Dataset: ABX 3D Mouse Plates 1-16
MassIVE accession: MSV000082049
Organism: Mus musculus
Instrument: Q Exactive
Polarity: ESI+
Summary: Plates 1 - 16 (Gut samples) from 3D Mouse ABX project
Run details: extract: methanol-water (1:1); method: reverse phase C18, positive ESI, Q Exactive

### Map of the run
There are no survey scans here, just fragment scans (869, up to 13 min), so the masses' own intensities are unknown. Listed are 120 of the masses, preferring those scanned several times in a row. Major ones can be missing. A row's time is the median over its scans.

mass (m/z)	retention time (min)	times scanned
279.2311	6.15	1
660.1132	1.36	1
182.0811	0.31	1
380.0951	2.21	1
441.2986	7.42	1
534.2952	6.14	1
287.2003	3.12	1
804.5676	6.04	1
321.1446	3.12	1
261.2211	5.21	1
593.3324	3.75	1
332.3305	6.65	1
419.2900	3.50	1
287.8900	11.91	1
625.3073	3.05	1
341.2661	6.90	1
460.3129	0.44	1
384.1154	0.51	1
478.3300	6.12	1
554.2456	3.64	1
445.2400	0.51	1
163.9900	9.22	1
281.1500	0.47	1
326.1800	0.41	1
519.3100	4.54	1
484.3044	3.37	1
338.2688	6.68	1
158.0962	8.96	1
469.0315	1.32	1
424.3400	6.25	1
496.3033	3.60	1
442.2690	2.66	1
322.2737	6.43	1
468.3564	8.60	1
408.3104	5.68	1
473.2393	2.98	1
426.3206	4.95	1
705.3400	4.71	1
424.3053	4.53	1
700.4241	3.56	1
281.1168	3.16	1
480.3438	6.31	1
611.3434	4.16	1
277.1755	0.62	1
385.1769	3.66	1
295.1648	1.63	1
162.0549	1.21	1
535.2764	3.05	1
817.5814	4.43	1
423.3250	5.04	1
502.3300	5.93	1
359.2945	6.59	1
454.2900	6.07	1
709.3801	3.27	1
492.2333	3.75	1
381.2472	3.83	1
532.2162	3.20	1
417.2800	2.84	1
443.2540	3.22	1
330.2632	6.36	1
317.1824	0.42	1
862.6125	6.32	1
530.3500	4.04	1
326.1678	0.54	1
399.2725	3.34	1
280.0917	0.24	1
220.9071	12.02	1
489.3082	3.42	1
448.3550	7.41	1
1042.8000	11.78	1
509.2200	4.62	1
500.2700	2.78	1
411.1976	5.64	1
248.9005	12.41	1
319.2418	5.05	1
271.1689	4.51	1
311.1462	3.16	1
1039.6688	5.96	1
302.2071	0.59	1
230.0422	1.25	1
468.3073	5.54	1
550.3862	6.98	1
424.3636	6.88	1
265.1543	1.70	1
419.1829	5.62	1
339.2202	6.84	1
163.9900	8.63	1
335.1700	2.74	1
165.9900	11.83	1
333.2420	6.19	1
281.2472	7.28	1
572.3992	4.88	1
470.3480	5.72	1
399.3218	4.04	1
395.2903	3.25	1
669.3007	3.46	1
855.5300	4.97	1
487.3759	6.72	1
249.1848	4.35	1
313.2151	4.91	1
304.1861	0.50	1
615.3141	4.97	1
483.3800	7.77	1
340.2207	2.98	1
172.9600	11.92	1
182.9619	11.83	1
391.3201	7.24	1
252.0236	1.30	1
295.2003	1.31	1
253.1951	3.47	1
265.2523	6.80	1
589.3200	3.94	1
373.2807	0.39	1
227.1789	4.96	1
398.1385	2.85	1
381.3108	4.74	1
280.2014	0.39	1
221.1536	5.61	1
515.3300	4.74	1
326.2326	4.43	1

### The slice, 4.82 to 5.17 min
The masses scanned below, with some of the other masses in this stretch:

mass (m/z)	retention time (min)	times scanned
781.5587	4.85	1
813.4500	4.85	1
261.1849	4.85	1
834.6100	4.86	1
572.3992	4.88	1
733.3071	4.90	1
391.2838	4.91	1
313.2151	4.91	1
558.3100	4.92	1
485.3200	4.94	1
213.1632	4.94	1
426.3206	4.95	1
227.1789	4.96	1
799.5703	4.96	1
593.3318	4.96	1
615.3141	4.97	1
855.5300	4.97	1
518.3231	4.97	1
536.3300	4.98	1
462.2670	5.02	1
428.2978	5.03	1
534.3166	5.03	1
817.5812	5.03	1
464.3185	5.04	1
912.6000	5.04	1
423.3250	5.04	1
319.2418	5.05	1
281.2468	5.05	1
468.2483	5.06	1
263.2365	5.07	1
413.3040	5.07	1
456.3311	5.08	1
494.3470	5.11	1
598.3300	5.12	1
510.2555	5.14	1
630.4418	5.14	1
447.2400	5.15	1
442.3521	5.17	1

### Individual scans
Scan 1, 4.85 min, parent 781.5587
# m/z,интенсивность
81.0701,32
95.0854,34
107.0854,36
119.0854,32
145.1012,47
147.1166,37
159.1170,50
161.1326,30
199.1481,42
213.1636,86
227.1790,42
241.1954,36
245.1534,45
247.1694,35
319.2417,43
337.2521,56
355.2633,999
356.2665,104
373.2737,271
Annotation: Ion formula C48H77O8+; adduct and structure open. Confidence 1.00. Likely class: Steroids and steroid derivatives.
Assigned peaks: m/z 145.1012 C11H13+; m/z 159.1170 C12H15+; m/z 199.1481 C15H19+; m/z 213.1636 C16H21+; m/z 227.1790 C17H23+; m/z 245.1534 C16H21O2+; m/z 319.2417 C24H31+; m/z 337.2521 C24H33O+; m/z 355.2633 C24H35O2+; m/z 373.2737 C24H37O3+

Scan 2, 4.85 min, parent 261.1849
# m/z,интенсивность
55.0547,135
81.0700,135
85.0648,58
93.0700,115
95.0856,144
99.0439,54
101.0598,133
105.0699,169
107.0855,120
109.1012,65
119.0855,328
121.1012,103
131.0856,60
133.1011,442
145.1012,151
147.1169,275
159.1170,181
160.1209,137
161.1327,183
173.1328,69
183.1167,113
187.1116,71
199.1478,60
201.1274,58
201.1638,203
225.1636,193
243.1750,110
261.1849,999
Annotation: Ion formula C17H25O2+; adduct and structure open. Confidence 1.00.
Assigned peaks: m/z 55.0547 C4H7+; m/z 81.0700 C6H9+; m/z 85.0648 C5H9O+; m/z 93.0700 C7H9+; m/z 95.0856 C7H11+; m/z 99.0439 C5H7O2+; m/z 101.0598 C5H9O2+; m/z 105.0699 C8H9+; m/z 107.0855 C8H11+; m/z 109.1012 C8H13+; m/z 119.0855 C9H11+; m/z 121.1012 C9H13+; m/z 131.0856 C10H11+; m/z 133.1011 C10H13+; m/z 145.1012 C11H13+; m/z 147.1169 C11H15+; m/z 159.1170 C12H15+; m/z 161.1327 C12H17+; m/z 173.1328 C13H17+ loss of C4H8O2; m/z 183.1167 C14H15+; m/z 187.1116 C13H15O+ loss of C4H10O; m/z 199.1478 C15H19+ loss of C2H6O2; m/z 201.1274 C14H17O+ loss of C3H8O; m/z 201.1638 C15H21+ loss of C2H4O2; m/z 225.1636 C17H21+ loss of 2 H2O; m/z 243.1750 C17H23O+ loss of H2O; m/z 261.1849 C17H25O2+ (precursor)

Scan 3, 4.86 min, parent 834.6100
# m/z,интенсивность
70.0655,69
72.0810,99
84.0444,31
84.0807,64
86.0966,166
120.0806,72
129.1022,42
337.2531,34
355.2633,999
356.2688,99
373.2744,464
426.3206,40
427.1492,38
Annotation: Best ion formula, uncertain: C48H84NO10+. Another ion of the same compound would help confirm this. Confidence 0.84.
Assigned peaks: m/z 70.0655 C4H8N+; m/z 72.0810 C4H10N+; m/z 84.0807 C5H10N+; m/z 86.0966 C5H12N+; m/z 120.0806 C8H10N+; m/z 355.2633 C24H35O2+; m/z 373.2744 C24H37O3+; m/z 426.3206 C24H44NO5+

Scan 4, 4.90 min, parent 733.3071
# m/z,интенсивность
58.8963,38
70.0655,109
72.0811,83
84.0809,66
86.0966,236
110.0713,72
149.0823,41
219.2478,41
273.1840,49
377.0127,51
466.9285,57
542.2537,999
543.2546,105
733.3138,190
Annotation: By mass alone: 110.0713 C5H8N3+, 86.0966 C5H12N+, 84.0809 C5H10N+, 72.0811 C4H10N+, 70.0655 C4H8N+. Candidate ion formulas, none certain: C39H49N4O6S2+, score 0.22.

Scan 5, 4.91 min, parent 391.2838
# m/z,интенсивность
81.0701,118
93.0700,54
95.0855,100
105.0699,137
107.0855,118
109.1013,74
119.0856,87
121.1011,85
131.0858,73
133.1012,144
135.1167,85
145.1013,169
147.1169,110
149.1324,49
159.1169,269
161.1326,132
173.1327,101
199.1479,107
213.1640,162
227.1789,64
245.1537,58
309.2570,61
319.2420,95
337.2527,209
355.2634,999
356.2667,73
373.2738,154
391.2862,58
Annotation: Neutral formula C24H40O5 ([M+H-H2O]+); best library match cholic acid, SMILES CC(CCC(=O)O)C1CCC2C3C(O)CC4CC(O)CCC4(C)C3CC(O)C12C. Ambiguous: Muricholic acid (CC(CCC(=O)O)C1CCC2C3C(O)C(O)C4CC(O)CCC4(C)C3CCC12C) fits too.
Assigned peaks: m/z 81.0701 C6H9+; m/z 93.0700 C7H9+; m/z 95.0855 C7H11+; m/z 105.0699 C8H9+; m/z 107.0855 C8H11+; m/z 109.1013 C8H13+; m/z 119.0856 C9H11+; m/z 121.1011 C9H13+; m/z 131.0858 C10H11+; m/z 133.1012 C10H13+; m/z 135.1167 C10H15+; m/z 145.1013 C11H13+; m/z 147.1169 C11H15+; m/z 149.1324 C11H17+; m/z 159.1169 C12H15+; m/z 161.1326 C12H17+; m/z 173.1327 C13H17+; m/z 199.1479 C15H19+; m/z 213.1640 C16H21+; m/z 227.1789 C17H23+; m/z 245.1537 C16H21O2+; m/z 309.2570 C23H33+; m/z 337.2527 C24H33O+ loss of 3 H2O; m/z 355.2634 C24H35O2+ loss of 2 H2O; m/z 373.2738 C24H37O3+ loss of H2O; m/z 391.2862 C24H39O4+ (precursor)

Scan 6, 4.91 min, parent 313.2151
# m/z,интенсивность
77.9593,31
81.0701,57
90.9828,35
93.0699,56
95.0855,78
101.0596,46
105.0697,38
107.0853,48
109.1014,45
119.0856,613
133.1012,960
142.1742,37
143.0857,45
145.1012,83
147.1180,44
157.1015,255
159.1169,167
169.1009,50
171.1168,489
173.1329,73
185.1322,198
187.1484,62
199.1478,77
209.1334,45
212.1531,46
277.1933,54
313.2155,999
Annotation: Ion formula C21H29O2+; adduct and structure open. Confidence 0.95.
Assigned peaks: m/z 81.0701 C6H9+; m/z 93.0699 C7H9+; m/z 95.0855 C7H11+; m/z 101.0596 C5H9O2+; m/z 107.0853 C8H11+; m/z 109.1014 C8H13+; m/z 119.0856 C9H11+; m/z 133.1012 C10H13+; m/z 143.0857 C11H11+; m/z 145.1012 C11H13+; m/z 157.1015 C12H13+; m/z 159.1169 C12H15+; m/z 169.1009 C13H13+; m/z 171.1168 C13H15+; m/z 173.1329 C13H17+; m/z 185.1322 C14H17+; m/z 187.1484 C14H19+; m/z 199.1478 C15H19+; m/z 209.1334 C16H17+; m/z 313.2155 C21H29O2+ (precursor)

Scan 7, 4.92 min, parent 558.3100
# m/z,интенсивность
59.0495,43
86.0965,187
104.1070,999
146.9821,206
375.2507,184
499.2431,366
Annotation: By mass alone: 104.1070 C5H14NO+, 86.0965 C5H12N+.

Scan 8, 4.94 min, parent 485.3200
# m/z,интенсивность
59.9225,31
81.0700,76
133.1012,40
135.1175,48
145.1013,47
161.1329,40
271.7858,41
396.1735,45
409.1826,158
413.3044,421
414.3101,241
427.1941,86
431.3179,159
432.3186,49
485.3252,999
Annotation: By mass alone: 161.1329 C12H17+, 145.1013 C11H13+, 135.1175 C10H15+, 133.1012 C10H13+, 81.0700 C6H9+.

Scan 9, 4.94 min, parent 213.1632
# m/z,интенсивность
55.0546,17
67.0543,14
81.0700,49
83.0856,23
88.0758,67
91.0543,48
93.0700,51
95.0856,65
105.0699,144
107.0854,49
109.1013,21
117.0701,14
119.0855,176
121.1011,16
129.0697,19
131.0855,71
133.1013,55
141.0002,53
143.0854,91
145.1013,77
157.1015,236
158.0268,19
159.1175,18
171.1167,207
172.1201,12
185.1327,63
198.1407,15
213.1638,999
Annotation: Ion formula C16H21+; adduct and structure open. Confidence 1.00.
Assigned peaks: m/z 55.0546 C4H7+; m/z 67.0543 C5H7+; m/z 81.0700 C6H9+; m/z 83.0856 C6H11+; m/z 91.0543 C7H7+; m/z 93.0700 C7H9+; m/z 95.0856 C7H11+; m/z 105.0699 C8H9+; m/z 107.0854 C8H11+; m/z 109.1013 C8H13+; m/z 117.0701 C9H9+ loss of C7H12; m/z 119.0855 C9H11+ loss of C7H10; m/z 121.1011 C9H13+ loss of C7H8; m/z 129.0697 C10H9+ loss of C6H12; m/z 131.0855 C10H11+ loss of C6H10; m/z 133.1013 C10H13+ loss of C6H8; m/z 143.0854 C11H11+ loss of C5H10; m/z 145.1013 C11H13+ loss of C5H8; m/z 157.1015 C12H13+ loss of C4H8; m/z 159.1175 C12H15+ loss of C4H6; m/z 171.1167 C13H15+ loss of C3H6; m/z 185.1327 C14H17+ loss of C2H4; m/z 213.1638 C16H21+ (precursor)

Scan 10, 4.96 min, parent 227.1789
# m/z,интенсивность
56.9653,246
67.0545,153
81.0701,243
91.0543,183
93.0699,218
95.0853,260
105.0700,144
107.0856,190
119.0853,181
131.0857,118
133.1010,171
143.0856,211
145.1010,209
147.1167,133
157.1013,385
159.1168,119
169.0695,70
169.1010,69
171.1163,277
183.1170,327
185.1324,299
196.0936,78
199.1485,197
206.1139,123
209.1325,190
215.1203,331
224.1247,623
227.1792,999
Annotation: Best ion formula, uncertain: C17H23+. Confidence 0.65.
Assigned peaks: m/z 67.0545 C5H7+; m/z 81.0701 C6H9+; m/z 91.0543 C7H7+; m/z 93.0699 C7H9+; m/z 95.0853 C7H11+; m/z 105.0700 C8H9+; m/z 107.0856 C8H11+; m/z 119.0853 C9H11+; m/z 131.0857 C10H11+ loss of C7H12; m/z 133.1010 C10H13+ loss of C7H10; m/z 143.0856 C11H11+ loss of C6H12; m/z 145.1010 C11H13+ loss of C6H10; m/z 147.1167 C11H15+ loss of C6H8; m/z 157.1013 C12H13+ loss of C5H10; m/z 159.1168 C12H15+ loss of C5H8; m/z 169.1010 C13H13+ loss of C4H10; m/z 171.1163 C13H15+ loss of C4H8; m/z 183.1170 C14H15+ loss of C3H8; m/z 185.1324 C14H17+ loss of C3H6; m/z 199.1485 C15H19+ loss of C2H4; m/z 227.1792 C17H23+ (precursor)

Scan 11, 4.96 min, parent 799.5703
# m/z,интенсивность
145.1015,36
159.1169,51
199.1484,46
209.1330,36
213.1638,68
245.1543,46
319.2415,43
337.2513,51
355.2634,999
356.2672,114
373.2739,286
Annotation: Ion formula C48H79O9+; adduct and structure open. Another ion of the same compound would help confirm this. Confidence 0.96.
Assigned peaks: m/z 159.1169 C12H15+; m/z 199.1484 C15H19+; m/z 213.1638 C16H21+; m/z 245.1543 C16H21O2+; m/z 319.2415 C24H31+; m/z 337.2513 C24H33O+; m/z 355.2634 C24H35O2+; m/z 373.2739 C24H37O3+

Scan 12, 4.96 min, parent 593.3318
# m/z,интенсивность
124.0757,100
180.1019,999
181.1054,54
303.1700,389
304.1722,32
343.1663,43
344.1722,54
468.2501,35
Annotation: Likely Urobilinogen, CCC1=C(C)C(Cc2[nH]c(Cc3[nH]c(CC4NC(=O)C(C)=C4CC)c(C)c3CCC(=O)O)c(CCC(=O)O)c2C)NC1=O (C33H44N4O6, [M+H]+). Confidence 0.70. Likely class: Tetrapyrroles and derivatives.
Assigned peaks: m/z 124.0757 C7H10NO+; m/z 180.1019 C10H14NO2+; m/z 303.1700 C17H23N2O3+; m/z 343.1663 C19H23N2O4+
Possible structures for C33H44N4O6 [M+H]+ (probability): 70% Urobilinogen, CCC1=C(C)C(Cc2[nH]c(Cc3[nH]c(CC4NC(=O)C(C)=C4CC)c(C)c3CCC(=O)O)c(CCC(=O)O)c2C)NC1=O; 6% CCC1=C(C)C(Cc2[nH]c(Cc3[nH]c(CC4NC(=O)C(CC)=C4C)c(C)c3CCC(=O)O)c(CCC(=O)O)c2C)NC1=O; 24% not listed

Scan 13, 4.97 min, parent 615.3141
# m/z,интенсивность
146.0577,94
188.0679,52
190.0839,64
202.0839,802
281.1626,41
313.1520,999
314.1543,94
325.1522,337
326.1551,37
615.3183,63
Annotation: Appears at about the same time as scan 12, and together they fit one molecule, C33H44N4O6, as [M+H]+ there and [M+Na]+ here. Likely Urobilinogen, CCC1=C(C)C(Cc2[nH]c(Cc3[nH]c(CC4NC(=O)C(C)=C4CC)c(C)c3CCC(=O)O)c(CCC(=O)O)c2C)NC1=O (C33H44N4O6, [M+Na]+). Confidence 0.74.
Assigned peaks: m/z 146.0577 C7H9NNaO+; m/z 188.0679 C9H11NNaO2+; m/z 190.0839 C9H13NNaO2+; m/z 202.0839 C10H13NNaO2+; m/z 281.1626 C16H22N2NaO+; m/z 615.3183 C33H44N4NaO6+ (precursor)
Possible structures for C33H44N4O6 [M+Na]+ (probability): 74% Urobilinogen, CCC1=C(C)C(Cc2[nH]c(Cc3[nH]c(CC4NC(=O)C(C)=C4CC)c(C)c3CCC(=O)O)c(CCC(=O)O)c2C)NC1=O; 8% CCC1=C(C)C(Cc2[nH]c(Cc3[nH]c(CC4NC(=O)C(CC)=C4C)c(C)c3CCC(=O)O)c(CCC(=O)O)c2C)NC1=O; 18% not listed

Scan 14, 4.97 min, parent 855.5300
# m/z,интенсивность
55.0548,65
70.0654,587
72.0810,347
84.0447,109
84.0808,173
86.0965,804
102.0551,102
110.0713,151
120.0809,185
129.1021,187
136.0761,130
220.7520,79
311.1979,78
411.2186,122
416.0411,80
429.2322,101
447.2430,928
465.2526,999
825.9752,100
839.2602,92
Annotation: By mass alone: 136.0761 C8H10NO+, 129.1021 C6H13N2O+, 120.0809 C8H10N+, 110.0713 C5H8N3+, 102.0551 C4H8NO2+, 86.0965 C5H12N+, 84.0808 C5H10N+, 84.0447 C4H6NO+, 72.0810 C4H10N+, 70.0654 C4H8N+, 55.0548 C4H7+.

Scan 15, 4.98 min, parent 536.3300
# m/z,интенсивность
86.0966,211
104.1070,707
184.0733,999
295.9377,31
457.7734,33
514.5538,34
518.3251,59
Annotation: By mass alone: 104.1070 C5H14NO+, 86.0966 C5H12N+.

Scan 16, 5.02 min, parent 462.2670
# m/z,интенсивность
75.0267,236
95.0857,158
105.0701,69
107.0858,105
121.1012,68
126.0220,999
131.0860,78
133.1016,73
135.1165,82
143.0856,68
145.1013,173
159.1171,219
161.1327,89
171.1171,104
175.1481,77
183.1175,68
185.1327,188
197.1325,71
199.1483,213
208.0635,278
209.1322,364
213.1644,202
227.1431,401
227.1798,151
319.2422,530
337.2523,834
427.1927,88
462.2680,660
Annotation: Best ion formula, uncertain: C26H40NO4S+. Confidence 0.64.
Assigned peaks: m/z 75.0267 C3H7S+; m/z 95.0857 C7H11+; m/z 105.0701 C8H9+; m/z 107.0858 C8H11+; m/z 121.1012 C9H13+; m/z 126.0220 C2H8NO3S+; m/z 131.0860 C10H11+; m/z 133.1016 C10H13+; m/z 135.1165 C10H15+; m/z 143.0856 C11H11+; m/z 145.1013 C11H13+; m/z 159.1171 C12H15+; m/z 161.1327 C12H17+; m/z 171.1171 C13H15+; m/z 175.1481 C13H19+; m/z 183.1175 C14H15+; m/z 185.1327 C14H17+; m/z 197.1325 C15H17+; m/z 199.1483 C15H19+; m/z 208.0635 C7H14NO4S+; m/z 209.1322 C16H17+; m/z 213.1644 C16H21+; m/z 227.1431 C16H19O+; m/z 227.1798 C17H23+; m/z 319.2422 C24H31+; m/z 337.2523 C24H33O+; m/z 462.2680 C26H40NO4S+ (precursor)

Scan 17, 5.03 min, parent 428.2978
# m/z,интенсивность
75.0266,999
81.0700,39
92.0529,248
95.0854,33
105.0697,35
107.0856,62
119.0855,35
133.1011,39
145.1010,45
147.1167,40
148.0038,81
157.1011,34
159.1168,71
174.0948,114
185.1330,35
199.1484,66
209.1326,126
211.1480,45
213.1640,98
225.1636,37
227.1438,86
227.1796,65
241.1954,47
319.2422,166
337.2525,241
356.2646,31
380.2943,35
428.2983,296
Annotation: Best ion formula, uncertain: C27H42NOS+. Confidence 0.51.
Assigned peaks: m/z 75.0266 C3H7S+; m/z 92.0529 C3H10NS+; m/z 107.0856 C8H11+; m/z 145.1010 C11H13+; m/z 159.1168 C12H15+; m/z 174.0948 C8H16NOS+; m/z 199.1484 C15H19+; m/z 209.1326 C16H17+; m/z 211.1480 C16H19+; m/z 213.1640 C16H21+; m/z 227.1438 C16H19O+; m/z 227.1796 C17H23+; m/z 241.1954 C18H25+; m/z 319.2422 C24H31+; m/z 337.2525 C24H33O+ loss of C3H9NS; m/z 428.2983 C27H42NOS+ (precursor)
Possible structures for C27H45NO3S [M+H-2H2O]+ (probability): 19% CSCCNC(=O)CCC(C)C1CCC2C3C=CC4CC(O)CCC4(C)C3CC(O)C12C (in silico); 81% not listed

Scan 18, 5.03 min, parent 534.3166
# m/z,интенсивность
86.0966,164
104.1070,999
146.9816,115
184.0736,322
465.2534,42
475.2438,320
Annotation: Tentatively the lipid LPC 16:0;O (C24H50NO8P, [M+Na]+). Confidence 0.96.
Assigned peaks: m/z 86.0966 C5H12N+; m/z 104.1070 C5H14NO+; m/z 146.9816 C2H5NaO4P+; m/z 475.2438 C21H41NaO8P+ loss of C3H9N

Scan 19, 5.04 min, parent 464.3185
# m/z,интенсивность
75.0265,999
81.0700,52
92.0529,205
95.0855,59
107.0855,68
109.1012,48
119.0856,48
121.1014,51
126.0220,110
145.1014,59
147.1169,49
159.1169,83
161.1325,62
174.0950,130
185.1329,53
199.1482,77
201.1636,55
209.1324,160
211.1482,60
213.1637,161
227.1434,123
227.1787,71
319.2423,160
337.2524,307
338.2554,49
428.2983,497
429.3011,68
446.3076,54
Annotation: Tentatively CSCCNC(=O)CCC(C)C1CCC2C3C(O)CC4CC(O)CCC4(C)C3CC(O)C12C (C27H47NO4S, [M+H-H2O]+). Confidence 0.58. Likely class: Steroids and steroid derivatives.
Assigned peaks: m/z 75.0265 C3H7S+; m/z 81.0700 C6H9+; m/z 92.0529 C3H10NS+; m/z 95.0855 C7H11+; m/z 107.0855 C8H11+; m/z 109.1012 C8H13+; m/z 119.0856 C9H11+; m/z 121.1014 C9H13+; m/z 126.0220 C2H8NO3S+; m/z 145.1014 C11H13+; m/z 147.1169 C11H15+; m/z 159.1169 C12H15+; m/z 161.1325 C12H17+; m/z 174.0950 C8H16NOS+; m/z 185.1329 C14H17+; m/z 199.1482 C15H19+; m/z 201.1636 C15H21+; m/z 209.1324 C16H17+; m/z 211.1482 C16H19+; m/z 213.1637 C16H21+; m/z 227.1434 C16H19O+; m/z 227.1787 C17H23+; m/z 319.2423 C24H31+; m/z 337.2524 C24H33O+; m/z 428.2983 C27H42NOS+ loss of 2 H2O; m/z 446.3076 C27H44NO2S+ loss of H2O
Possible structures for C27H47NO4S [M+H-H2O]+ (probability): 58% CSCCNC(=O)CCC(C)C1CCC2C3C(O)CC4CC(O)CCC4(C)C3CC(O)C12C; 9% CSCCNC(=O)CCC(C)C1CCC2C3C(O)C(O)C4CC(O)CCC4(C)C3CCC12C; 33% not listed

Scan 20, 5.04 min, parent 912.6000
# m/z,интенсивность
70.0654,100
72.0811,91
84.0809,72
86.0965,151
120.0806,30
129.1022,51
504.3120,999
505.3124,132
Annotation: By mass alone: 129.1022 C6H13N2O+, 86.0965 C5H12N+, 84.0809 C5H10N+, 72.0811 C4H10N+, 70.0654 C4H8N+.

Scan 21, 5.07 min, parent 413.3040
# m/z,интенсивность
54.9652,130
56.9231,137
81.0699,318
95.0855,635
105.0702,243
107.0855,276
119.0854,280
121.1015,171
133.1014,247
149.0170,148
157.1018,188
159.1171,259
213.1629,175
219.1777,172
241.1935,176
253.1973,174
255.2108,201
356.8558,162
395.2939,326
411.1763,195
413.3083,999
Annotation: Ion formula C27H41O3+; adduct and structure open. Confidence 0.99. Likely class: Steroids and steroid derivatives.
Assigned peaks: m/z 81.0699 C6H9+; m/z 95.0855 C7H11+; m/z 105.0702 C8H9+; m/z 107.0855 C8H11+; m/z 119.0854 C9H11+; m/z 121.1015 C9H13+; m/z 133.1014 C10H13+; m/z 157.1018 C12H13+; m/z 159.1171 C12H15+; m/z 213.1629 C16H21+; m/z 255.2108 C19H27+; m/z 395.2939 C27H39O2+ loss of H2O; m/z 413.3083 C27H41O3+ (precursor)

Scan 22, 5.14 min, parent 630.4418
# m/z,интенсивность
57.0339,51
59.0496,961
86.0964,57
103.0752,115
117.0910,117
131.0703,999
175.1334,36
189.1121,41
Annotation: C30H64NO12+; most likely C30H60O12 as [M+NH4]+. No structure assigned. Confidence 0.95.
Assigned peaks: m/z 57.0339 C3H5O+; m/z 59.0496 C3H7O+; m/z 103.0752 C5H11O2+; m/z 117.0910 C6H13O2+; m/z 131.0703 C6H11O3+; m/z 189.1121 C9H17O4+
Possible structures for C30H60O12 [M+NH4]+ (probability): 11% CC(O)COC(C)COC(C)COC(C)COC(C)COC(C)COC(C)COC(C)COC(C)COC(C)C(=O)O (in silico); 4% CC(O)COC(C)COC(C)COC(C)COC(C)COC(C)COC(C)COC(C)COC(C)COCCC(=O)O; 85% not listed

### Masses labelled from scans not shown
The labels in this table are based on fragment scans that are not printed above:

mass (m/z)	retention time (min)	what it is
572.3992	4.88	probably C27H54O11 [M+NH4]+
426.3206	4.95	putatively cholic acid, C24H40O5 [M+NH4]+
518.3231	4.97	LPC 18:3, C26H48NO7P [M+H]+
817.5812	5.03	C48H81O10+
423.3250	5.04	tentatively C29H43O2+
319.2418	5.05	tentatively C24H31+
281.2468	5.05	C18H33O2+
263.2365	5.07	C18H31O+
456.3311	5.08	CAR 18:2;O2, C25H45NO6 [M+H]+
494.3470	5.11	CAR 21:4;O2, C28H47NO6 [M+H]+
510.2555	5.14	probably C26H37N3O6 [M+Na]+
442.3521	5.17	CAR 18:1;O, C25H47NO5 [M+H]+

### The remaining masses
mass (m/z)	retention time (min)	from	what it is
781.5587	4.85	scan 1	C48H77O8+
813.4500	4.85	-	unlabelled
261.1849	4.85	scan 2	C17H25O2+
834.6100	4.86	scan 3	tentatively C48H84NO10+
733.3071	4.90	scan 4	unlabelled
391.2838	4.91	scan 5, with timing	probably [M+H-H2O]+ of the molecule that gives 426.3206 (putatively cholic acid)
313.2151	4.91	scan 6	C21H29O2+
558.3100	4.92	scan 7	unlabelled
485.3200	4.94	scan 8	unlabelled
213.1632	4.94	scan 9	C16H21+
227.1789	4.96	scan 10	tentatively C17H23+
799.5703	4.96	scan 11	probably C48H79O9+
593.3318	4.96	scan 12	likely Urobilinogen, C33H44N4O6 [M+H]+
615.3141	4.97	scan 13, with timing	probably [M+Na]+ of the molecule that gives 593.3318 (likely Urobilinogen)
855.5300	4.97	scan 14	unlabelled
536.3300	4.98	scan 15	unlabelled
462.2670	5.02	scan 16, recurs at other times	tentatively C26H40NO4S+ (perhaps background, or a peak's tail)
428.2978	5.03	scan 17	tentatively C27H42NOS+
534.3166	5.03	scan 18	tentatively LPC 16:0;O, C24H50NO8P [M+Na]+
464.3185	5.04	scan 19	tentatively CSCCNC(=O)CCC(C)C1CCC2C3C(O)CC4CC(O)CCC4(C)C3CC(O)C12C, C27H47NO4S [M+H-H2O]+
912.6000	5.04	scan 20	unlabelled
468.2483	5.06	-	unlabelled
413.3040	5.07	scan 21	C27H41O3+
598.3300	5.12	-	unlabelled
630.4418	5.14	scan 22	probably C30H60O12 [M+NH4]+
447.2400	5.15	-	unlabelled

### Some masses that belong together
- At 4.95 min, 2 masses probably come from one molecule, putatively cholic acid (C24H40O5): 426.3206 [M+NH4]+ and 391.2838 [M+H-H2O]+.
- At 4.96 min, 2 masses probably come from one molecule, likely Urobilinogen (C33H44N4O6): 593.3318 [M+H]+ and 615.3141 [M+Na]+.